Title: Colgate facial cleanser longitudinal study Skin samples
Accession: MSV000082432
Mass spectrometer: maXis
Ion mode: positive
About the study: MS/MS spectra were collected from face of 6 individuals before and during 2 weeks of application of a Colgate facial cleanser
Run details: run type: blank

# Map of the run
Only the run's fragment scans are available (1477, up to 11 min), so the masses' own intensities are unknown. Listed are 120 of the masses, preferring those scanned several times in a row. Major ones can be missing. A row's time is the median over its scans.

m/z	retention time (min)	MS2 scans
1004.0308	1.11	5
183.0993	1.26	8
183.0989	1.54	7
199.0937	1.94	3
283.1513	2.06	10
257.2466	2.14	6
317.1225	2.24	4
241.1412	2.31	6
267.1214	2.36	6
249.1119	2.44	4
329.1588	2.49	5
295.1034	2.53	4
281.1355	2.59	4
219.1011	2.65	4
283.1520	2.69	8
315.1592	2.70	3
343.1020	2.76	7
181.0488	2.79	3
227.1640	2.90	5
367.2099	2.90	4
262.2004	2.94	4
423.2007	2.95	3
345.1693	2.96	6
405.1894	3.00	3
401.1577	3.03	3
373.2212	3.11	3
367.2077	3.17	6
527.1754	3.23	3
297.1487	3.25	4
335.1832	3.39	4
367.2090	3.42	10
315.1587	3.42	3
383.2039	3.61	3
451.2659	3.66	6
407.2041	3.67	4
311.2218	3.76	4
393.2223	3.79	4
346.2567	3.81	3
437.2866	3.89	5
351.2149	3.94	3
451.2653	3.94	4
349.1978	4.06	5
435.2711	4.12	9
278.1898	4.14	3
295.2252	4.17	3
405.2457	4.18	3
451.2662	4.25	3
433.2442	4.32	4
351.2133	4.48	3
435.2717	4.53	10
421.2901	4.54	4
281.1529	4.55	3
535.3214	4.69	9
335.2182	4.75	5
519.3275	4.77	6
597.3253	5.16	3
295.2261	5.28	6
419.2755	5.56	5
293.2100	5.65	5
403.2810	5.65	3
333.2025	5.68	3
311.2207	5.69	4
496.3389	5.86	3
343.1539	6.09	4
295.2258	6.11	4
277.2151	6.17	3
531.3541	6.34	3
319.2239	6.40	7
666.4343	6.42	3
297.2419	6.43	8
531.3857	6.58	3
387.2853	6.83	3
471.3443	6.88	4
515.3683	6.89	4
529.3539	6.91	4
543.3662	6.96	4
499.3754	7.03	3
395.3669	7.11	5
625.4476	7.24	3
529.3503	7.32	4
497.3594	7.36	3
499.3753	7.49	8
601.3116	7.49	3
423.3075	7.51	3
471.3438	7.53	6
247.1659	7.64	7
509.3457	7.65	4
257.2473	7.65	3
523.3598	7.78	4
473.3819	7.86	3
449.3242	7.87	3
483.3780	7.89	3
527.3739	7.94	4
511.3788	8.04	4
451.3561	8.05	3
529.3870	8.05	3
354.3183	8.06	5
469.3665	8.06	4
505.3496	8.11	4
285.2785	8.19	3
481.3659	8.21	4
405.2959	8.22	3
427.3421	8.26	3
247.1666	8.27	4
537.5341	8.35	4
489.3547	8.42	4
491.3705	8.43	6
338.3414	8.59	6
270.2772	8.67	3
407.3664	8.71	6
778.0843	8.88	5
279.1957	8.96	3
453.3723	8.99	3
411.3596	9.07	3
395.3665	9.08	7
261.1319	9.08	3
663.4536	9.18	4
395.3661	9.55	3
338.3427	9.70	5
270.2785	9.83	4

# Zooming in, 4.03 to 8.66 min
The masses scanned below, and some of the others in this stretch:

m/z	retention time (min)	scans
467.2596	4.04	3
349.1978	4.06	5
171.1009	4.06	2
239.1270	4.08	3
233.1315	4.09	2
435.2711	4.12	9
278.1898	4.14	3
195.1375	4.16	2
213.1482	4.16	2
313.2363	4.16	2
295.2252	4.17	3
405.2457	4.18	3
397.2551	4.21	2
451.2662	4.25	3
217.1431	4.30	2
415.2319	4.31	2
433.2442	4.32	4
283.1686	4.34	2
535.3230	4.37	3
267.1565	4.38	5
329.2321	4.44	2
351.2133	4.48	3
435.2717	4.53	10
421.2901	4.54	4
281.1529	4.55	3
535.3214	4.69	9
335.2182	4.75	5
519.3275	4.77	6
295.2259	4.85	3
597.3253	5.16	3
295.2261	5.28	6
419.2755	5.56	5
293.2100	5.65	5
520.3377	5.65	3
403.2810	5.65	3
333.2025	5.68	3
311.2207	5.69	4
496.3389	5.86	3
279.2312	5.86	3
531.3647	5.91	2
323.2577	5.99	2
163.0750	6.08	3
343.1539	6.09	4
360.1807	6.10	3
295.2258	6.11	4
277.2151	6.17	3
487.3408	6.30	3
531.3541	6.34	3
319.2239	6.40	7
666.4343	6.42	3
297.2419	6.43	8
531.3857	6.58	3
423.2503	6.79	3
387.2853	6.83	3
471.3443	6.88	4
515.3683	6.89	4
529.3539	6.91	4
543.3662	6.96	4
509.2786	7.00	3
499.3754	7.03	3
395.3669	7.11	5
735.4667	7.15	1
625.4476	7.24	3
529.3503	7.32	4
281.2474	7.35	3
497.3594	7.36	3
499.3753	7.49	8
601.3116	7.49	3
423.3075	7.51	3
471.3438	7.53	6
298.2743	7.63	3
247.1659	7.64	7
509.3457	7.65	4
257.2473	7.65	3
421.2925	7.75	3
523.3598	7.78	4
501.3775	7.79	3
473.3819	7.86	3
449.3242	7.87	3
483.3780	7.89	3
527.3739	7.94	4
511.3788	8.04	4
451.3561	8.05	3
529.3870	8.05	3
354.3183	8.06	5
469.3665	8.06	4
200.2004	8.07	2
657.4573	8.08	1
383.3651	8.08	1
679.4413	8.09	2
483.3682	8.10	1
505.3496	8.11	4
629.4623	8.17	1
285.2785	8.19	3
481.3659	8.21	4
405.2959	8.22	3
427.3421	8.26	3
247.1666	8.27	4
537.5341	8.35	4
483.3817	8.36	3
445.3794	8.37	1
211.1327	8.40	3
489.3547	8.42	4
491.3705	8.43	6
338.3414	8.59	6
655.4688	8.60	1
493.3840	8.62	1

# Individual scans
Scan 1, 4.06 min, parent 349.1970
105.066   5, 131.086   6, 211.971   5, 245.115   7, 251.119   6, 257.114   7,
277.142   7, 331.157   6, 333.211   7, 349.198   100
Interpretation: Tentative composition C18H30NaO5+. A better scan would help confirm this.

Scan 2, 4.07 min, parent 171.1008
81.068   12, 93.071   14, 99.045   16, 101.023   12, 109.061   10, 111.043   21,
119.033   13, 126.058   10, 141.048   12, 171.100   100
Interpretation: Ion C9H15O3+, likely [M+H]+ of C9H14O3; structure open.

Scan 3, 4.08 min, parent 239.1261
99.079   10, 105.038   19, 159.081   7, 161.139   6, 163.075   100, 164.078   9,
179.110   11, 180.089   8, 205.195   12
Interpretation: Ion C13H19O4+, likely [M+H]+ of C13H18O4; structure open. (p = 0.90). Likely class: Benzene and substituted derivatives. A better scan would help confirm this.
Assigned peaks: 159.081 = C11H11O+ | 163.075 = C10H11O2+ (C3H8O2 lost)
Ranked candidates for C13H18O4 [M+H]+: 1-(2-hydroxypropoxy)propan-2-yl benzoate, CC(O)COCC(C)OC(=O)c1ccccc1, p=0.17 | 1-(1-hydroxypropan-2-yloxy)propan-2-yl benzoate, CC(CO)OCC(C)OC(=O)c1ccccc1, p=0.08 | 2-(2-hydroxypropoxy)propyl benzoate, CC(O)COC(C)COC(=O)c1ccccc1, p=0.08 | 3-(3-hydroxypropoxy)propyl benzoate, O=C(OCCCOCCCO)c1ccccc1, p=0.05 | 2-(1-hydroxypropan-2-yloxy)propyl benzoate, CC(CO)OC(C)COC(=O)c1ccccc1, p=0.04 | not listed, p=0.58

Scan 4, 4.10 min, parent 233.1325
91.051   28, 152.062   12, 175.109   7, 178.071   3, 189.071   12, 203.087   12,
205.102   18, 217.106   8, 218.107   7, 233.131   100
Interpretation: Tentative composition C18H17+.

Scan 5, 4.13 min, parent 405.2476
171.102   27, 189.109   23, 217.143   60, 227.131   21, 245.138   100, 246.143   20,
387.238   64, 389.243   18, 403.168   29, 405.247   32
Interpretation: Tentative composition C20H37O8+.
Assigned peaks: 171.102 = C9H15O3+ | 217.143 = C11H21O4+ | 245.138 = C12H21O5+ | 387.238 = C20H35O7+ (H2O lost) | 405.247 = C20H37O8+ precursor

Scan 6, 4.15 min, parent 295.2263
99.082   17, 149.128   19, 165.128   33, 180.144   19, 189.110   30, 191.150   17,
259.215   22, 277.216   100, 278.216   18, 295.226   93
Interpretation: The ion is C18H31O3+.

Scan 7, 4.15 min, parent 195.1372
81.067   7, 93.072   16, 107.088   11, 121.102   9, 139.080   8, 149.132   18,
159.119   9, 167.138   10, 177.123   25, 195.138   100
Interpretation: Ion C12H19O2+, likely [M+H]+ of C12H18O2; structure open.

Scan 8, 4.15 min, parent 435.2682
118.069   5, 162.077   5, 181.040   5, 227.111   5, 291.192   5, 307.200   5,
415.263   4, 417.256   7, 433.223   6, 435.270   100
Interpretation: Precursor loses H2O to 417.256, HF to 415.263.

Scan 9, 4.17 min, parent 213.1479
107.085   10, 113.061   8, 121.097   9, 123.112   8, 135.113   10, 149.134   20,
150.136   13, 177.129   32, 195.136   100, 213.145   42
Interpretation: Ion C12H21O3+, likely [M+H]+ of C12H20O3; structure open. A better scan would help confirm this. (p = 0.78).
Assigned peaks: 107.085 = C8H11+ | 113.061 = C6H9O2+ | 195.136 = C12H19O2+ (H2O lost)
Ranked candidates: Dodecanedioic acid, O=C(O)CCCCCCCCCCC(=O)O as [M+H-H2O]+, p=0.15 | oxacyclotridecane-2,9-dione, O=C1CCCCCCC(=O)OCCCC1 as [M+H]+, p=0.05 | not listed, p=0.80

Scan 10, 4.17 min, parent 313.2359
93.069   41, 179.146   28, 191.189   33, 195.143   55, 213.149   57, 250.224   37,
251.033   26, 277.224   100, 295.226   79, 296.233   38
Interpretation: Tentative composition C18H33O4+. Some main peaks are unassigned, so the spectrum may be mixed.

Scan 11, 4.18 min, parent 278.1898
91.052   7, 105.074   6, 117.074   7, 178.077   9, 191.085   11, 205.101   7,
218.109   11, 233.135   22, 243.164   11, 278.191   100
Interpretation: The ion is C20H24N+.

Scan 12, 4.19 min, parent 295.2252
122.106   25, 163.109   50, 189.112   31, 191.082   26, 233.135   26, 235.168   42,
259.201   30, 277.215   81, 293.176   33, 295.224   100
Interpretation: Tentative composition C18H31O3+. Some main peaks are unassigned, so the spectrum may be mixed.

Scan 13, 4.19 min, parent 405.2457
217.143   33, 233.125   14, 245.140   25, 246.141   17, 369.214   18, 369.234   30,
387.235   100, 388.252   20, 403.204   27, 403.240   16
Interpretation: The ion is C20H37O8+. A better scan would help confirm this.

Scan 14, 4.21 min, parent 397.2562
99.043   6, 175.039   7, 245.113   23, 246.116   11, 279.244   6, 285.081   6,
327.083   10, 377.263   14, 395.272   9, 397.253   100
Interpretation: Tentative composition C20H38NaO6+. Another ion of the same compound would help confirm this.

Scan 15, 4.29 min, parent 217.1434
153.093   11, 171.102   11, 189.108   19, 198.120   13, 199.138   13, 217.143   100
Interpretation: The ion is C11H21O4+. A better scan would help confirm this.

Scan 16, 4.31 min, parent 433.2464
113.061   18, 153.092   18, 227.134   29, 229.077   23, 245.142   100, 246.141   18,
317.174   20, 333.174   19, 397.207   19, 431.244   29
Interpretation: The ion is C21H37O9+. A better scan would help confirm this. Some main peaks are unassigned, so the spectrum may be mixed.

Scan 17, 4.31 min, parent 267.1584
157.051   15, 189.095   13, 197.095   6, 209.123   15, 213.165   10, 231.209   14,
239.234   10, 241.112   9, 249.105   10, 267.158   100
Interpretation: Tentative composition C15H23O4+. A better scan would help confirm this.

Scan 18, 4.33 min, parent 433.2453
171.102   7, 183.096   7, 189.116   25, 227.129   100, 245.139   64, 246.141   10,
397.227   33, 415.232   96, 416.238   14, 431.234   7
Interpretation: Tentative composition C21H37O9+.
Assigned peaks: 171.102 = C9H15O3+ | 227.129 = C12H19O4+ | 245.139 = C12H21O5+ | 415.232 = C21H35O8+ (H2O lost)

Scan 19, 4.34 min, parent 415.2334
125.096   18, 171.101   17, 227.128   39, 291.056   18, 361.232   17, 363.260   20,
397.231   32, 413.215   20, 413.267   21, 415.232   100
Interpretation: Tentative composition C21H35O8+. Another ion of the same compound would help confirm this. Some main peaks are unassigned, so the spectrum may be mixed.

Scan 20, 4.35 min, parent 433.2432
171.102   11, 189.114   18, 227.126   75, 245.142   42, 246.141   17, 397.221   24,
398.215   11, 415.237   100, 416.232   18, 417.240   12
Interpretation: The ion is C21H37O9+. A better scan would help confirm this.

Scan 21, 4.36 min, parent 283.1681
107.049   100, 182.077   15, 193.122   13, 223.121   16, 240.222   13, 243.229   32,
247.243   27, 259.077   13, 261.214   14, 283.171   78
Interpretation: The ion is C19H23O2+. A better scan would help confirm this.

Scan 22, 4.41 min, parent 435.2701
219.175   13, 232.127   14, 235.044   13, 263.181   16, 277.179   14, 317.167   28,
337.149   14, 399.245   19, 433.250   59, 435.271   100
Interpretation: Tentative composition C25H39O6+. A better scan would help confirm this.

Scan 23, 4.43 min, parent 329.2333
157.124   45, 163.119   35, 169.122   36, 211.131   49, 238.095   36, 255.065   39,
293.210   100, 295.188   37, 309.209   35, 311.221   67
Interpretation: Tentative composition C18H33O5+.

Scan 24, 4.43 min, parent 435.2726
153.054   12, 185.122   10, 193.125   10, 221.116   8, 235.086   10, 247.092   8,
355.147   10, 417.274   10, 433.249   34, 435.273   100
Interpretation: Tentative composition C25H39O6+. A better scan would help confirm this.

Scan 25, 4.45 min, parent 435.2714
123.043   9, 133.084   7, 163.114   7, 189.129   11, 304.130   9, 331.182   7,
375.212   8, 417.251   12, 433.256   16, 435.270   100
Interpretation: Tentative composition C25H39O6+. A better scan would help confirm this.

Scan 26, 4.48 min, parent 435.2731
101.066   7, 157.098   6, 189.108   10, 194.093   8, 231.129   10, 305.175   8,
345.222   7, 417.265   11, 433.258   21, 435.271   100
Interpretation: Tentative composition C25H39O6+. A better scan would help confirm this.

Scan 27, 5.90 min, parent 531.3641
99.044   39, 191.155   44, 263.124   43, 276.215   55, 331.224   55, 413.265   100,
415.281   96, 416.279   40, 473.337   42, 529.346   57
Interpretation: Candidate ion formulas, none certain: C27H51N2O8+, score 0.14.

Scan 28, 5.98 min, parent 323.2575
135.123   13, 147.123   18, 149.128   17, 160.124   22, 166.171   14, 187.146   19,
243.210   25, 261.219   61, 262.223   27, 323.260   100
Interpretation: Ion C20H35O3+, likely [M+H]+ of C20H34O3; structure open.

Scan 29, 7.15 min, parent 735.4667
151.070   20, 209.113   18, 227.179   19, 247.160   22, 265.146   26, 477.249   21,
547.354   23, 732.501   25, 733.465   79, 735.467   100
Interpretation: Unassigned.

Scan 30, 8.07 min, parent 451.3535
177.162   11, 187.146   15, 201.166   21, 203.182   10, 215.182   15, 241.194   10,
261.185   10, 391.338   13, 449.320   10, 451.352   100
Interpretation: Not annotated.

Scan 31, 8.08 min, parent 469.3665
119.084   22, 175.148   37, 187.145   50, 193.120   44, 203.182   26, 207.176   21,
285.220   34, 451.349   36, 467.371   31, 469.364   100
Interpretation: Tentative composition C31H49O3+. Some main peaks are unassigned, so the spectrum may be mixed.

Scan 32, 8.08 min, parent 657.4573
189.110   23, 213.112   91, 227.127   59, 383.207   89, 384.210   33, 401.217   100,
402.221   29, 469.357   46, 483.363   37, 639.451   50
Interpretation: Tentative composition C36H65O10+.
Assigned peaks: 189.110 = C9H17O4+ | 213.112 = C11H17O4+ | 227.127 = C12H19O4+ | 383.207 = C20H31O7+ | 401.217 = C20H33O8+ | 639.451 = C36H63O9+ (H2O lost)

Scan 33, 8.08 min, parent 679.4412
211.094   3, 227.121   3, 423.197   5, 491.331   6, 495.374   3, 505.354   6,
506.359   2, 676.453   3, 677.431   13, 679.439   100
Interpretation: Tentative composition C36H64NaO10+. Another ion of the same compound would help confirm this.

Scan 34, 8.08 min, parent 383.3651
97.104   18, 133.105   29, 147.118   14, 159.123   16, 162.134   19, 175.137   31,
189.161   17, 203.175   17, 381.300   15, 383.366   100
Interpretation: Tentative composition C28H47+. A better scan would help confirm this. Some main peaks are unassigned, so the spectrum may be mixed.

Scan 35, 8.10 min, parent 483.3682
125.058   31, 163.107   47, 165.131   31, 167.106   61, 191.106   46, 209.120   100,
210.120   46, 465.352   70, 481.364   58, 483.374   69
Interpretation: Low-mass fragments fit 163.107 C6H15N2O3+.

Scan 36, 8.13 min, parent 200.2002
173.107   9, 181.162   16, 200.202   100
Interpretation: Tentative composition C12H26NO+.

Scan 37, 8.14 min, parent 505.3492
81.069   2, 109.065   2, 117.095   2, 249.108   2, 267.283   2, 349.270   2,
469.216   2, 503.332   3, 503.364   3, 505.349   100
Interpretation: Tentative composition C28H50NaO6+.

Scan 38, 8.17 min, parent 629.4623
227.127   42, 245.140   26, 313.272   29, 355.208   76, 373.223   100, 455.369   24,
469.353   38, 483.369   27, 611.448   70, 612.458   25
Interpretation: Tentative composition C36H61N4O5+. (p = 0.56).
Assigned peaks: 227.127 = C12H19O4+ | 313.272 = C19H37O3+ | 373.223 = C20H29N4O3+ | 611.448 = C36H59N4O4+ (H2O lost)

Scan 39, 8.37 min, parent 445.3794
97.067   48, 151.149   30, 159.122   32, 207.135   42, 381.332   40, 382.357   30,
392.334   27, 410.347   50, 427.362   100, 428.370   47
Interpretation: Low-mass fragments fit 151.149 C11H19+.

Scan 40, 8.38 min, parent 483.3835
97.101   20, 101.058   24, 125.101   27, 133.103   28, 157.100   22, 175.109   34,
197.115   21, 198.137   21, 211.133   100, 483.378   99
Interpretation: Low-mass fragments fit 97.101 C7H13+.

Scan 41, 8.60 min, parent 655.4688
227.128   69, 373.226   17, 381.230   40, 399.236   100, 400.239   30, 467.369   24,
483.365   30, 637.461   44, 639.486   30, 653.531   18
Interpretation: Precursor loses H2O to 637.461.

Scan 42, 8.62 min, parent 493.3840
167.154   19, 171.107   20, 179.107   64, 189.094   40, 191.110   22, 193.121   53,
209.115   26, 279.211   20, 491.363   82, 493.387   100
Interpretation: Tentative composition C30H53O5+. A better scan would help confirm this. Some main peaks are unassigned, so the spectrum may be mixed.

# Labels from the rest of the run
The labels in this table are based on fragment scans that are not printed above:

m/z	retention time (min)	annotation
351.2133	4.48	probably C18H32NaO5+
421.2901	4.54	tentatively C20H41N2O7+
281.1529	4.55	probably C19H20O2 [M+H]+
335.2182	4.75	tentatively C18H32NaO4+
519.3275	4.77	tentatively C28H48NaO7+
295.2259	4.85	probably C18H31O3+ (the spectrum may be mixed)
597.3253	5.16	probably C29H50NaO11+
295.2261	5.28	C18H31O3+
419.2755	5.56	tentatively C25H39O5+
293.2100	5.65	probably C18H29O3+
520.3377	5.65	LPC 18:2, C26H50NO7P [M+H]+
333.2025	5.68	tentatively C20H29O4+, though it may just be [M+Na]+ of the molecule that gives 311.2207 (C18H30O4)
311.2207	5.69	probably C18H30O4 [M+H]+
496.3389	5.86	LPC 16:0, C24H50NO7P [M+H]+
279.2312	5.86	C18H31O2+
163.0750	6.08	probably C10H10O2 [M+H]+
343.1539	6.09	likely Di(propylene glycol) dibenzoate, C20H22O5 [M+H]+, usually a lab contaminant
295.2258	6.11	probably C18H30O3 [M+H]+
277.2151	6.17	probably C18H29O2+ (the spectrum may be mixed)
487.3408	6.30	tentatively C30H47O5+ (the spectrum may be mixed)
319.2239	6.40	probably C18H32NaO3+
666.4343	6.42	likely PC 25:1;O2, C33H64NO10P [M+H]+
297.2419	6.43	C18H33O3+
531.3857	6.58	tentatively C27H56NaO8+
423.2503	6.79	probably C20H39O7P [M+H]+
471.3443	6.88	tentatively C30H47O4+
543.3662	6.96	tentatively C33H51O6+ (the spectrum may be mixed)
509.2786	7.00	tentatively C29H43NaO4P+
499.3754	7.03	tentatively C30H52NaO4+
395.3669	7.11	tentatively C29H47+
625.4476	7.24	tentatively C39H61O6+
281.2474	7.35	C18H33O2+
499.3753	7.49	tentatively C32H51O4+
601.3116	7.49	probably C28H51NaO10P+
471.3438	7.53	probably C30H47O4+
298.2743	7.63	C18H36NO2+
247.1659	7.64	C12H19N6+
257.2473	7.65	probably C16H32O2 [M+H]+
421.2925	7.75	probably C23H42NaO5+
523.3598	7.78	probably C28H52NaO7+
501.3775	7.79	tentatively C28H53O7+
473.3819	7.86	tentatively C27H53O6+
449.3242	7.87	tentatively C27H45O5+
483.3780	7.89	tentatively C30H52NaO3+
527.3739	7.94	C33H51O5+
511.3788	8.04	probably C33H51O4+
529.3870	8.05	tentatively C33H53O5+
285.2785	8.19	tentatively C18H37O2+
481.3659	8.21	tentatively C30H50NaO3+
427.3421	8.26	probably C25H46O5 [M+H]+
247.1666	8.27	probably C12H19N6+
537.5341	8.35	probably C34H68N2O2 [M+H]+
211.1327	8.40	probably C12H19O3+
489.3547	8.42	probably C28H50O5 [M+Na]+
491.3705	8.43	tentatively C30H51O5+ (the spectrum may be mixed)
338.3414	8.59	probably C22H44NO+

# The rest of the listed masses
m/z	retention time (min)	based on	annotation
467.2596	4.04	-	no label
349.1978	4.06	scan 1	tentatively C18H30NaO5+
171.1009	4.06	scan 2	probably C9H14O3 [M+H]+
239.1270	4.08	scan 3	probably C13H18O4 [M+H]+
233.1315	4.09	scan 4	tentatively C18H17+
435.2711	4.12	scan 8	no label
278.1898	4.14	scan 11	probably C20H24N+
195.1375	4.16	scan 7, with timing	probably [M+H-H2O]+ of the molecule that gives 213.1482 (C12H20O3)
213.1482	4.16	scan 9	probably C12H20O3 [M+H]+
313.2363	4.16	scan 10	tentatively C18H33O4+ (the spectrum may be mixed)
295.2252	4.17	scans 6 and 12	probably C18H31O3+
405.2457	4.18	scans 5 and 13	tentatively C20H37O8+
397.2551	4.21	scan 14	tentatively C20H38NaO6+
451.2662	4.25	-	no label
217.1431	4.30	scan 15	probably C11H21O4+
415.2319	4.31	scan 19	tentatively C21H35O8+ (the spectrum may be mixed)
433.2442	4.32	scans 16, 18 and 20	probably C21H37O9+ (the spectrum may be mixed)
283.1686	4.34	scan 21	probably C19H23O2+
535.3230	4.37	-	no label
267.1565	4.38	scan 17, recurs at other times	tentatively C15H23O4+ (perhaps background, or a peak's tail)
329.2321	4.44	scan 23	tentatively C18H33O5+
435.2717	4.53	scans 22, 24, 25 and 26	tentatively C25H39O6+
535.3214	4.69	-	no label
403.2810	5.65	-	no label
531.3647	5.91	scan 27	no label
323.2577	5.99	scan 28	probably C20H34O3 [M+H]+
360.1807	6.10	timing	probably [M+NH4]+ of the molecule that gives 343.1539 (likely Di(propylene glycol) dibenzoate), usually a lab contaminant
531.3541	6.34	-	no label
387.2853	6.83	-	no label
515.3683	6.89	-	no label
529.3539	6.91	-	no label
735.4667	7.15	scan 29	no label
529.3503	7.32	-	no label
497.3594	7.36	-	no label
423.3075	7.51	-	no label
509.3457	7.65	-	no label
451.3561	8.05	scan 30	no label
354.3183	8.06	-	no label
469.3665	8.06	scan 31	tentatively C31H49O3+ (the spectrum may be mixed)
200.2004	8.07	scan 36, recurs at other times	tentatively C12H26NO+ (perhaps background, or a peak's tail)
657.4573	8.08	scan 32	tentatively C36H65O10+
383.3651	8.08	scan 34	tentatively C28H47+ (the spectrum may be mixed)
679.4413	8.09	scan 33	tentatively C36H64NaO10+
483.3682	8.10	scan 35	no label
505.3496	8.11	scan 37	tentatively C28H50NaO6+
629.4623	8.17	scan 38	tentatively C36H61N4O5+
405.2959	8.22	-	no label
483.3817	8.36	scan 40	no label
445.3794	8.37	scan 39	no label
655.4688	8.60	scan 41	no label
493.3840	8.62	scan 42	tentatively C30H53O5+ (the spectrum may be mixed)

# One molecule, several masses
- At 4.16 min, 2 masses probably come from one molecule, C12H20O3: 213.1482 [M+H]+ and 195.1375 [M+H-H2O]+.
- At 6.09 min, 2 masses probably come from one molecule, likely Di(propylene glycol) dibenzoate (C20H22O5), usually a lab contaminant: 343.1539 [M+H]+ and 360.1807 [M+NH4]+.